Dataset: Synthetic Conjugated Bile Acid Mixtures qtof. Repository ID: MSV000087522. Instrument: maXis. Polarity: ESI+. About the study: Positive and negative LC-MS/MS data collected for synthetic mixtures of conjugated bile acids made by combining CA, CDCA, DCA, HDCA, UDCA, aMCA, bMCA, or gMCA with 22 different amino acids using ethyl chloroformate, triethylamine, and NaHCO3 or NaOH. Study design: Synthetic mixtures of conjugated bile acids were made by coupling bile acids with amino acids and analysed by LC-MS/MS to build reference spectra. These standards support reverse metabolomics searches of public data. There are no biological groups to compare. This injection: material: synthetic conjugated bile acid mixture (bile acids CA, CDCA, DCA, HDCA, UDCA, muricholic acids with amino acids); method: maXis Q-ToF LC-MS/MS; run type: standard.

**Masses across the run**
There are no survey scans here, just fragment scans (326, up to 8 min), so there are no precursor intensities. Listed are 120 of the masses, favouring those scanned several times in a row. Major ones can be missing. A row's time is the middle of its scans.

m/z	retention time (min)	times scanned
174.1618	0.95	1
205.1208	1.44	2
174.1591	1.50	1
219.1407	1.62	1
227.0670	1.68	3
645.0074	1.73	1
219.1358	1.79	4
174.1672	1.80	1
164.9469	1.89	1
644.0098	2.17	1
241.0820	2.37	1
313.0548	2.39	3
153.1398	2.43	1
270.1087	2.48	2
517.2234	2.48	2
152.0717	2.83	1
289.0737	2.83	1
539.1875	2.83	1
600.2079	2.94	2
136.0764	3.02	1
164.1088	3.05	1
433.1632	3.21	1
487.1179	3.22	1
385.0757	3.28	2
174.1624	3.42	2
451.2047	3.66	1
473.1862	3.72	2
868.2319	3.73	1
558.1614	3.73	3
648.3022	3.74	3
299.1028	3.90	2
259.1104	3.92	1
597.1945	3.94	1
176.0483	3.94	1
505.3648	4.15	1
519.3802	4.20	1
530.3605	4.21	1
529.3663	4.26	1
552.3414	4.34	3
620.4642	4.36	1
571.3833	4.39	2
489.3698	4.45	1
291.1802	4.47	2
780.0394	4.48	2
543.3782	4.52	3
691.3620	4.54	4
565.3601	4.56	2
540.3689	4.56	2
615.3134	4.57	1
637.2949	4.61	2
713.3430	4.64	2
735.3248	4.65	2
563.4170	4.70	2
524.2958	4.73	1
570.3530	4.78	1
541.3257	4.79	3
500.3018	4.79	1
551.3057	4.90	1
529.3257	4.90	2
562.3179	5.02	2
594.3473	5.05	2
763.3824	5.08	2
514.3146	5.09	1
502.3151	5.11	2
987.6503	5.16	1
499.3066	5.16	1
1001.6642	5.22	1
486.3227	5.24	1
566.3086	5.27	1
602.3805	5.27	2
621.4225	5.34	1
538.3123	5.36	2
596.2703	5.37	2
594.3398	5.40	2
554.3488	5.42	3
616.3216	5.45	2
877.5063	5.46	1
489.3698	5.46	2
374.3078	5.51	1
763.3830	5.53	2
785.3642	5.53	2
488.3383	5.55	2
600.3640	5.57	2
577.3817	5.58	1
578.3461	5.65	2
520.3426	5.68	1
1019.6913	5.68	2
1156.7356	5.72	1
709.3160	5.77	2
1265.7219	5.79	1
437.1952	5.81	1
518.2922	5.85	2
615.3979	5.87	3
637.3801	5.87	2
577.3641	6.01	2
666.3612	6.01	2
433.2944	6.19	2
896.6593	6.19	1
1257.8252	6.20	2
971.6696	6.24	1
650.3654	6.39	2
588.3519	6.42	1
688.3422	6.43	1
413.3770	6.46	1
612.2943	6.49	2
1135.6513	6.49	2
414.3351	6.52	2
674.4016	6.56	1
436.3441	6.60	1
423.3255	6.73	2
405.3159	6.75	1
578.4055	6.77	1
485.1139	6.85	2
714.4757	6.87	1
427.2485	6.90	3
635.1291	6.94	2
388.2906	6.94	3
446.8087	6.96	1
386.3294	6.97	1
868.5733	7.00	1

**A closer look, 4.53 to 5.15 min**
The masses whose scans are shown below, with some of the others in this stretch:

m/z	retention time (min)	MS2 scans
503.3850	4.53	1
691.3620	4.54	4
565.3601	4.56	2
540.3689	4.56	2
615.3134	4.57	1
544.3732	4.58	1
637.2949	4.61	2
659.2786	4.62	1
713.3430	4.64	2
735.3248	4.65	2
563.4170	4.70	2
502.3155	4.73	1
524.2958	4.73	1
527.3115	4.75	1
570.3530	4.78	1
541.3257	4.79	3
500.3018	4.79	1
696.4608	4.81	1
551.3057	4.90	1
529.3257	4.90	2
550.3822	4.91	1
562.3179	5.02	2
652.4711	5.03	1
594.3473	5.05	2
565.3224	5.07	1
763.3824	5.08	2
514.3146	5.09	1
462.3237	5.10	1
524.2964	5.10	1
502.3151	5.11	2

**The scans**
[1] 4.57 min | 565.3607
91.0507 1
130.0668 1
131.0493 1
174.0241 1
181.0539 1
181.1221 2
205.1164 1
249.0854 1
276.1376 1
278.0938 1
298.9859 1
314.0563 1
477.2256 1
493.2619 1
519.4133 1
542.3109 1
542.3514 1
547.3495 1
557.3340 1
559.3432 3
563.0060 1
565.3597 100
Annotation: Mass differences fit H2O to 547.3495. No confident formula. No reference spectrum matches.

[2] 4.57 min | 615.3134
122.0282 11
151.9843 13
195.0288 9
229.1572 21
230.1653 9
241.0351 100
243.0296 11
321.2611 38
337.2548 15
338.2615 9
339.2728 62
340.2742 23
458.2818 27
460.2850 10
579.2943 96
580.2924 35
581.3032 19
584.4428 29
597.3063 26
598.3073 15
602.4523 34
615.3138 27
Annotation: C30H51N2O7S2+; most likely C30H50N2O7S2 as [M+H]+. No structure assigned. Confidence 0.89.
Peak assignments: m/z 122.0282 C3H8NO2S+; m/z 229.1572 C11H21N2O3+; m/z 458.2818 C24H44NO3S2+ (loss of C6H7NO4); m/z 579.2943 C30H47N2O5S2+ (loss of 2 H2O); m/z 597.3063 C30H49N2O6S2+ (loss of H2O); m/z 615.3138 C30H51N2O7S2+ (precursor)
Structure candidates for C30H50N2O7S2 [M+H]+, most likely first: 0.23 CC(CCC(=O)NC(CSSCC(N)C(=O)O)C(=O)O)C1CCC2C3CCC4CC(O)CCC4(C)C3CC(O)C12C (in silico); 0.77 something else

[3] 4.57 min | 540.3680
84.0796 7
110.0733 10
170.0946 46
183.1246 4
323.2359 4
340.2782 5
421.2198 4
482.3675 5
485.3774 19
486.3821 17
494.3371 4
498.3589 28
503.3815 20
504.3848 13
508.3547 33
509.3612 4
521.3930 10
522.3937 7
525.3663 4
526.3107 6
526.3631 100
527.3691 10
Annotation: Mass differences fit C2H2O to 498.3589. Fragments with one fitting formula: 84.0796 C5H10N+. No confident formula. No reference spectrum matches.

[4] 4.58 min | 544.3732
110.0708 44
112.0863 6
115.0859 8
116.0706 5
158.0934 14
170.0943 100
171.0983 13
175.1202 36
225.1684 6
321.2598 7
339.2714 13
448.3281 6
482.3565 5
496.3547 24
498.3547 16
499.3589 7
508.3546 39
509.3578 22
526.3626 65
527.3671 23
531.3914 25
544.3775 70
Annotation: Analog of His-CDCA (CC(CCC(=O)NC(Cc1c[nH]cn1)C(=O)O)C1CCC2C3C(O)CC4CC(O)CCC4(C)C3CCC12C); mass difference +14.0157, +CH2. That gives C31H49N3O5 ([M+H]+). The link is tentative.
Peak assignments: m/z 110.0708 C5H8N3+; m/z 112.0863 C5H10N3+; m/z 170.0943 C7H12N3O2+; m/z 321.2598 C24H33+; m/z 339.2714 C24H35O+; m/z 508.3546 C31H46N3O3+ (loss of 2 H2O); m/z 526.3626 C31H48N3O4+ (loss of H2O); m/z 544.3775 C31H50N3O5+ (precursor)

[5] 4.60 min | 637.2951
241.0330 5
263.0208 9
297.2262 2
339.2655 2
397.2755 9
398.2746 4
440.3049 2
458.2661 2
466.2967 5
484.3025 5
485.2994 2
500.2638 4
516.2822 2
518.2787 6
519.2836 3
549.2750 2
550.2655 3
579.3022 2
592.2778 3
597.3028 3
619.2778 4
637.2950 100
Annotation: Elutes with scan 2, and the two masses fit one molecule, C30H50N2O7S2, as [M+H]+ there and [M+Na]+ here. The ion is then C30H50N2NaO7S2+.
Peak assignments: m/z 579.3022 C30H47N2O5S2+; m/z 592.2778 C29H47NNaO6S2+ (loss of CH3NO); m/z 637.2950 C30H50N2NaO7S2+ (precursor)

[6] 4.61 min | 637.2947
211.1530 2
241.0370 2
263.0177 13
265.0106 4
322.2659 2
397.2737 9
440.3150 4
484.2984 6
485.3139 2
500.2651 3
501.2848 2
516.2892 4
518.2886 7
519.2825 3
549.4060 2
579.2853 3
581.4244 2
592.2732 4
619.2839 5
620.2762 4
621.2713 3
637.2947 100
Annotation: Elutes with scan 2, and the two masses fit one molecule, C30H50N2O7S2, as [M+H]+ there and [M+Na]+ here. So this ion is probably C30H50N2NaO7S2+.
Peak assignments: m/z 211.1530 C13H23S+; m/z 579.2853 C29H48NaO6S2+ (loss of CH2N2O); m/z 592.2732 C29H47NNaO6S2+ (loss of CH3NO); m/z 619.2839 C30H48N2NaO6S2+ (loss of H2O); m/z 620.2762 C30H47NNaO7S2+ (loss of NH3); m/z 621.2713 C29H46N2NaO7S2+ (loss of CH4); m/z 637.2947 C30H50N2NaO7S2+ (precursor)

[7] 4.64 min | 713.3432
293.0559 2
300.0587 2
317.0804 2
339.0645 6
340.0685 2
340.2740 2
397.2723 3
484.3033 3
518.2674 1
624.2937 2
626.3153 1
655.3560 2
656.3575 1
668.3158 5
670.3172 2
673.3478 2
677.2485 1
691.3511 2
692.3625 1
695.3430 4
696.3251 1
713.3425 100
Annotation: Mass differences fit NH3 to 696.3251. No confident formula. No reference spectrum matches.

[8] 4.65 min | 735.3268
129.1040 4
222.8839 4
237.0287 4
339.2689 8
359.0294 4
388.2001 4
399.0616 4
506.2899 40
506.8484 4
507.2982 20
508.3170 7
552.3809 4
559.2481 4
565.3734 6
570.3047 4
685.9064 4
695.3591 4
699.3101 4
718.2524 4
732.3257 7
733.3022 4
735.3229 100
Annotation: Mass differences fit 2 H2O to 699.3101. No confident formula. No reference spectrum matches.

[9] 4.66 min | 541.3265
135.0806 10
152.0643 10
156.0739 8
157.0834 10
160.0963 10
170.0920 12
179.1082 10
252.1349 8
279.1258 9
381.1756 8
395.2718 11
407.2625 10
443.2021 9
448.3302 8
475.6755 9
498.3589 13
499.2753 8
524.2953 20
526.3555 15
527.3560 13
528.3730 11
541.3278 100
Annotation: Tentative composition C29H46N2NaO6+. This scan alone may not settle the call. Confidence 0.78.
Peak assignments: m/z 157.0834 C6H14NaO3+; m/z 160.0963 C7H14NO3+; m/z 179.1082 C11H15O2+; m/z 279.1258 C15H19O5+; m/z 499.2753 C26H40N2NaO6+ (loss of C3H6); m/z 524.2953 C29H43NNaO6+ (loss of NH3); m/z 541.3278 C29H46N2NaO6+ (precursor)

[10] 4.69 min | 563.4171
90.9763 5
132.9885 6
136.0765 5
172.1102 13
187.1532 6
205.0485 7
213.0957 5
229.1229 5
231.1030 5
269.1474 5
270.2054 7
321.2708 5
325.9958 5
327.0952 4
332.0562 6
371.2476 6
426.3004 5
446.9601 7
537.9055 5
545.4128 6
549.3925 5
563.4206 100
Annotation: Tentative composition C31H55N4O5+. This scan alone may not settle the call.

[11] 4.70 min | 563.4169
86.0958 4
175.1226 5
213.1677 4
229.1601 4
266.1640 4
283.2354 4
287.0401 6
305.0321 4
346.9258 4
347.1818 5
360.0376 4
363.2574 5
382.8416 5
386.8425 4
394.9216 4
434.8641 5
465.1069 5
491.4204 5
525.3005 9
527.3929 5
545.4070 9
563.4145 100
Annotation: Ion formula C31H55N4O5+; adduct and structure open. This scan alone may not settle the call.

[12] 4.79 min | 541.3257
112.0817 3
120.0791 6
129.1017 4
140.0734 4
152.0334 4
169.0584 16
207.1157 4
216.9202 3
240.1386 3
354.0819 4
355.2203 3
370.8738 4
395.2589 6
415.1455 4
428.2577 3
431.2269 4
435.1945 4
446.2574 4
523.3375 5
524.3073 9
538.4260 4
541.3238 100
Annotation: Tentative composition C29H46N2NaO6+. This scan alone may not settle the call. Confidence 0.83.
Peak assignments: m/z 120.0791 C6H11NNa+; m/z 129.1017 C6H13N2O+; m/z 169.0584 C5H10N2NaO3+; m/z 355.2203 C16H32N2NaO5+ (loss of C13H14O); m/z 524.3073 C29H43NNaO6+ (loss of NH3); m/z 541.3238 C29H46N2NaO6+ (precursor)

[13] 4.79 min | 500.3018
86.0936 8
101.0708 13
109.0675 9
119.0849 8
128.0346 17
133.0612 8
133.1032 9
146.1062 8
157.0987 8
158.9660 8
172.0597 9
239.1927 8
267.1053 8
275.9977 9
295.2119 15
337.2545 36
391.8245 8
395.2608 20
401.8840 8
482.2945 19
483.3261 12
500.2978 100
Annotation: Mass differences fit H2O to 482.2945. Fragments with one fitting formula: 101.0708 C4H9N2O+. No confident formula. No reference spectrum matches.

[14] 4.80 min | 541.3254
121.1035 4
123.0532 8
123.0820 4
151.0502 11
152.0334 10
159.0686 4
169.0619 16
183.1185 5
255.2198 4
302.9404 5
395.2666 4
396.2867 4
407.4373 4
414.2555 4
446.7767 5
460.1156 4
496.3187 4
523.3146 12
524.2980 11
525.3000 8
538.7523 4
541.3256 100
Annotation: Tentative composition C29H46N2NaO6+. Confidence 0.85.
Peak assignments: m/z 121.1035 C9H13+; m/z 123.0532 C4H8N2NaO+; m/z 123.0820 C8H11O+; m/z 183.1185 C14H15+; m/z 523.3146 C29H44N2NaO5+ (loss of H2O); m/z 524.2980 C29H43NNaO6+ (loss of NH3); m/z 525.3000 C28H42N2NaO6+ (loss of CH4); m/z 541.3256 C29H46N2NaO6+ (precursor)

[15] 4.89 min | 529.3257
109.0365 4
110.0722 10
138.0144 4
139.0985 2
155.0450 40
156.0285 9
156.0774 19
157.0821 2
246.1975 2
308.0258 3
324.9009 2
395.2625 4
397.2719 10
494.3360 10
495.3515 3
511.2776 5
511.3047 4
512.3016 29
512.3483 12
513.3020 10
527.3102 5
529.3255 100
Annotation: C28H46N2NaO6+; most likely C28H46N2O6 as [M+Na]+. No structure assigned. Confidence 0.72.
Peak assignments: m/z 109.0365 C3H6N2NaO+; m/z 512.3016 C28H43NNaO6+ (loss of NH3); m/z 529.3255 C28H46N2NaO6+ (precursor)

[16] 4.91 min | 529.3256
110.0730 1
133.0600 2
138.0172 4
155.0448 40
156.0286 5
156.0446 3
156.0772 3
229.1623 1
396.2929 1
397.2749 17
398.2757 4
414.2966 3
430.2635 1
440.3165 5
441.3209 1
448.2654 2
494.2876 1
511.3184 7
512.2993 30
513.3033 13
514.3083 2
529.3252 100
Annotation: Asn-UDCA, CC(CCC(=O)NC(CC(N)=O)C(=O)O)C1CCC2C3C(O)CC4CC(O)CCC4(C)C3CCC12C or a close isomer (C28H46N2O6, [M+Na]+). Confidence 0.90.
Peak assignments: m/z 133.0600 C4H9N2O3+; m/z 138.0172 C4H5NNaO3+; m/z 511.3184 C28H44N2NaO5+ (loss of H2O); m/z 512.2993 C28H43NNaO6+ (loss of NH3); m/z 529.3252 C28H46N2NaO6+ (precursor)
Structure candidates for C28H46N2O6 [M+Na]+, most likely first: 0.21 Asn-UDCA, CC(CCC(=O)NC(CC(N)=O)C(=O)O)C1CCC2C3C(O)CC4CC(O)CCC4(C)C3CCC12C; 0.79 something else

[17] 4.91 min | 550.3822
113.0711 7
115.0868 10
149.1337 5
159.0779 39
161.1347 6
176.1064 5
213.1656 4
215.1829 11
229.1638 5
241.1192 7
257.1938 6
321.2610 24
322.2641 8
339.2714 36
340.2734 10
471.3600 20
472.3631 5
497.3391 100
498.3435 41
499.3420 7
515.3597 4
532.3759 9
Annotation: Level 2: Citrulline-DCA | C30H51N3O6 | [M+H]+ | N(CCCC(NC(=O)CCC(C)C1CCC2C3CCC4CC(O)CCC4(C)C3CC(O)C12C)C(=O)O)C(N)=O.
Peak assignments: m/z 113.0711 C5H9N2O+; m/z 115.0868 C5H11N2O+; m/z 149.1337 C11H17+; m/z 159.0779 C6H11N2O3+ (piece *C(CCCNC(N)=O)C(=O)O); m/z 161.1347 C12H17+; m/z 176.1064 C11H14NO+; m/z 213.1656 C16H21+; m/z 215.1829 C16H23+; m/z 241.1192 C11H17N2O4+; m/z 257.1938 C18H25O+; m/z 339.2714 C24H35O+; m/z 471.3600 C29H47N2O3+ (loss of CH5NO3); m/z 497.3391 C30H45N2O4+ (loss of 2 H2O + NH3); m/z 532.3759 C30H50N3O5+ (loss of H2O)

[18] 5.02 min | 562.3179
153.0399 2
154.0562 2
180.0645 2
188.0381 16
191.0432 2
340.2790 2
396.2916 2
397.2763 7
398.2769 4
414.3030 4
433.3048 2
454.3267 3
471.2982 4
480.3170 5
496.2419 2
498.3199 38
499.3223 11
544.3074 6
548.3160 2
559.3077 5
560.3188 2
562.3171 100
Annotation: Tentative composition C29H49NNaO6S+. Confidence 0.84.
Peak assignments: m/z 153.0399 C4H9O6+; m/z 544.3074 C29H47NNaO5S+ (loss of H2O); m/z 562.3171 C29H49NNaO6S+ (precursor)
Structure candidates for C29H49NO6S [M+Na]+, most likely first: 0.04 CC(CCC(=O)N1CCCC(S(=O)(=O)O)C1)C1CCC2C3CCC4CC(O)CCC4(C)C3CC(O)C12C; 0.04 CC(CCC(=O)N1CCC(S(=O)(=O)O)CC1)C1CCC2C3CCC4CC(O)CCC4(C)C3CC(O)C12C; 0.03 CC(CCC(=O)NC(CCS(C)=O)C(=O)O)C1CCC2C3C(O)CC4CC(O)CCC4(C)C3CCC12C (in silico); 0.89 something else

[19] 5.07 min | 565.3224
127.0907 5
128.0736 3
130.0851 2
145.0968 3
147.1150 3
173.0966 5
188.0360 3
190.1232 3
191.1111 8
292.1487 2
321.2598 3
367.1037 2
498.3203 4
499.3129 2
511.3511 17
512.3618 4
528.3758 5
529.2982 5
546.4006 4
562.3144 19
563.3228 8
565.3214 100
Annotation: Fragments with one fitting formula: 145.0968 C6H13N2O2+. No confident formula. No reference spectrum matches.

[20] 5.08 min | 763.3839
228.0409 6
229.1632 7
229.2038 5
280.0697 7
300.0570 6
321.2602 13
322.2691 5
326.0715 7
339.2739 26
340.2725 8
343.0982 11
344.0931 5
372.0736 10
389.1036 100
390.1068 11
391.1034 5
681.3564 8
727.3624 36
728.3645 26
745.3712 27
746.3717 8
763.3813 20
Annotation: Mass differences fit H2O to 745.3712, 2 H2O to 727.3624. No confident formula. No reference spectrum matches.

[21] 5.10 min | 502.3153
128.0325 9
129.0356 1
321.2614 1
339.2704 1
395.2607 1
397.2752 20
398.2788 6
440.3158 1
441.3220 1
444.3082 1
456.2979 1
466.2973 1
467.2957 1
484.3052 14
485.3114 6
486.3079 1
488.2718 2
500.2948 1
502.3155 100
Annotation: [M+Na]+, C27H45NO6, CC(CCC(=O)NC(CO)C(=O)O)C1CCC2C3CCC4CC(O)CCC4(C)C3CC(O)C12C, Ser-DCA [level 2].
Peak assignments: m/z 128.0325 C3H7NNaO3+; m/z 321.2614 C24H33+; m/z 440.3158 C26H43NNaO3+ (loss of CH2O3); m/z 444.3082 C25H43NNaO4+ (loss of C2H2O2); m/z 484.3052 C27H43NNaO5+ (loss of H2O); m/z 502.3155 C27H45NNaO6+ (precursor)

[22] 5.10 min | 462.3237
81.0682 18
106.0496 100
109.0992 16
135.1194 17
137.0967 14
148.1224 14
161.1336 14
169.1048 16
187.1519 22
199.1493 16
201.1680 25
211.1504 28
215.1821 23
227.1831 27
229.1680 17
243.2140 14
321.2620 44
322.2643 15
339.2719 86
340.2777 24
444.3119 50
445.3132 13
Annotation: Ion formula C27H44NO5+; adduct and structure open. Confidence 1.00. Likely class: Steroids and steroid derivatives.
Peak assignments: m/z 106.0496 C3H8NO3+; m/z 135.1194 C10H15+; m/z 137.0967 C9H13O+; m/z 161.1336 C12H17+; m/z 199.1493 C15H19+; m/z 211.1504 C16H19+; m/z 215.1821 C16H23+; m/z 227.1831 C17H23+; m/z 243.2140 C18H27+; m/z 339.2719 C24H35O+ (loss of C3H9NO4); m/z 444.3119 C27H42NO4+ (loss of H2O)

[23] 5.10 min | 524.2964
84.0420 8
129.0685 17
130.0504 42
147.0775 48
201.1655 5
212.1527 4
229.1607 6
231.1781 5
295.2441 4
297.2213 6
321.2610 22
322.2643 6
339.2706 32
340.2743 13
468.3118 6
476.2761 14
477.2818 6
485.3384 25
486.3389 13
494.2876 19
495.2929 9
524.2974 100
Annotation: Appears at about the same time as scan 21, and the two masses fit one molecule, C27H45NO6, as [M+Na]+ there and [M+2Na-H]+ here. Going by this scan only: Mass differences fit CH2O to 494.2876. Formula candidates: C26H42N3O8+ 0.25. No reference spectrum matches.

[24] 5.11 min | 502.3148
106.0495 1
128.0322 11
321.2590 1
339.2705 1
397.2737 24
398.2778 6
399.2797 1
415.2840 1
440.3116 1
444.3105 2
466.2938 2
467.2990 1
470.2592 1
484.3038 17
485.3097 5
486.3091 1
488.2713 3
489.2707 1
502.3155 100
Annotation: Neutral formula C27H45NO6 ([M+Na]+); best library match Ser-DCA, SMILES CC(CCC(=O)NC(CO)C(=O)O)C1CCC2C3CCC4CC(O)CCC4(C)C3CC(O)C12C.
Peak assignments: m/z 106.0495 C3H8NO3+; m/z 128.0322 C3H7NNaO3+; m/z 484.3038 C27H43NNaO5+ (loss of H2O); m/z 502.3155 C27H45NNaO6+ (precursor)

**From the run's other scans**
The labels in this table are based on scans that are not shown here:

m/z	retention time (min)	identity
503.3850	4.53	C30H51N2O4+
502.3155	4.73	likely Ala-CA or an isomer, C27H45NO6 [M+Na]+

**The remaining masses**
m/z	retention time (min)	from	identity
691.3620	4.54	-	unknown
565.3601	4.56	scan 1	unknown
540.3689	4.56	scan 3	unknown
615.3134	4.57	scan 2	probably C30H50N2O7S2 [M+H]+
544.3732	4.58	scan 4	probably C31H49N3O5 [M+H]+
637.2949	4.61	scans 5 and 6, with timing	probably [M+Na]+ of the molecule that gives 615.3134 (C30H50N2O7S2)
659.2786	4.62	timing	probably [M+2Na-H]+ of the molecule that gives 615.3134 (C30H50N2O7S2)
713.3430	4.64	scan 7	unknown
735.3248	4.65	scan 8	unknown
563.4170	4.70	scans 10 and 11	tentatively C31H55N4O5+
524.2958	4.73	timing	probably [M+2Na-H]+ of the molecule that gives 502.3155 (likely Ala-CA or an isomer)
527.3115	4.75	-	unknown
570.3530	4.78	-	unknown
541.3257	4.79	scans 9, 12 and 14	tentatively C29H46N2NaO6+
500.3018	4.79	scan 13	unknown
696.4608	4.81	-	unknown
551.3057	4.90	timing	probably [M+2Na-H]+ of the molecule that gives 529.3257 (Asn-UDCA or an isomer)
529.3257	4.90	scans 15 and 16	Asn-UDCA or an isomer, C28H46N2O6 [M+Na]+
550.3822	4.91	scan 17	putatively Citrulline-DCA, C30H51N3O6 [M+H]+
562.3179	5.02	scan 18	tentatively C29H49NNaO6S+
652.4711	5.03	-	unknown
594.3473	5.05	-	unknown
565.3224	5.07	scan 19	unknown
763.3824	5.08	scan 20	unknown
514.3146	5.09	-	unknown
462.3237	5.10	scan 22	C27H44NO5+
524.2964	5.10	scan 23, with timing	probably [M+2Na-H]+ of the molecule that gives 502.3151 (putatively Ser-DCA)
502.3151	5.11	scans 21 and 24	putatively Ser-DCA, C27H45NO6 [M+Na]+

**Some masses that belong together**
- At 4.57 min, 3 masses probably come from one molecule, C30H50N2O7S2: 615.3134 [M+H]+, 637.2949 [M+Na]+ and 659.2786 [M+2Na-H]+.
- At 4.73 min, 2 masses probably come from one molecule, likely Ala-CA or an isomer (C27H45NO6): 502.3155 [M+Na]+ and 524.2958 [M+2Na-H]+.
- At 4.90 min, 2 masses probably come from one molecule, Asn-UDCA or an isomer (C28H46N2O6): 529.3257 [M+Na]+ and 551.3057 [M+2Na-H]+.
- At 5.11 min, 2 masses probably come from one molecule, putatively Ser-DCA (C27H45NO6): 502.3151 [M+Na]+ and 524.2964 [M+2Na-H]+.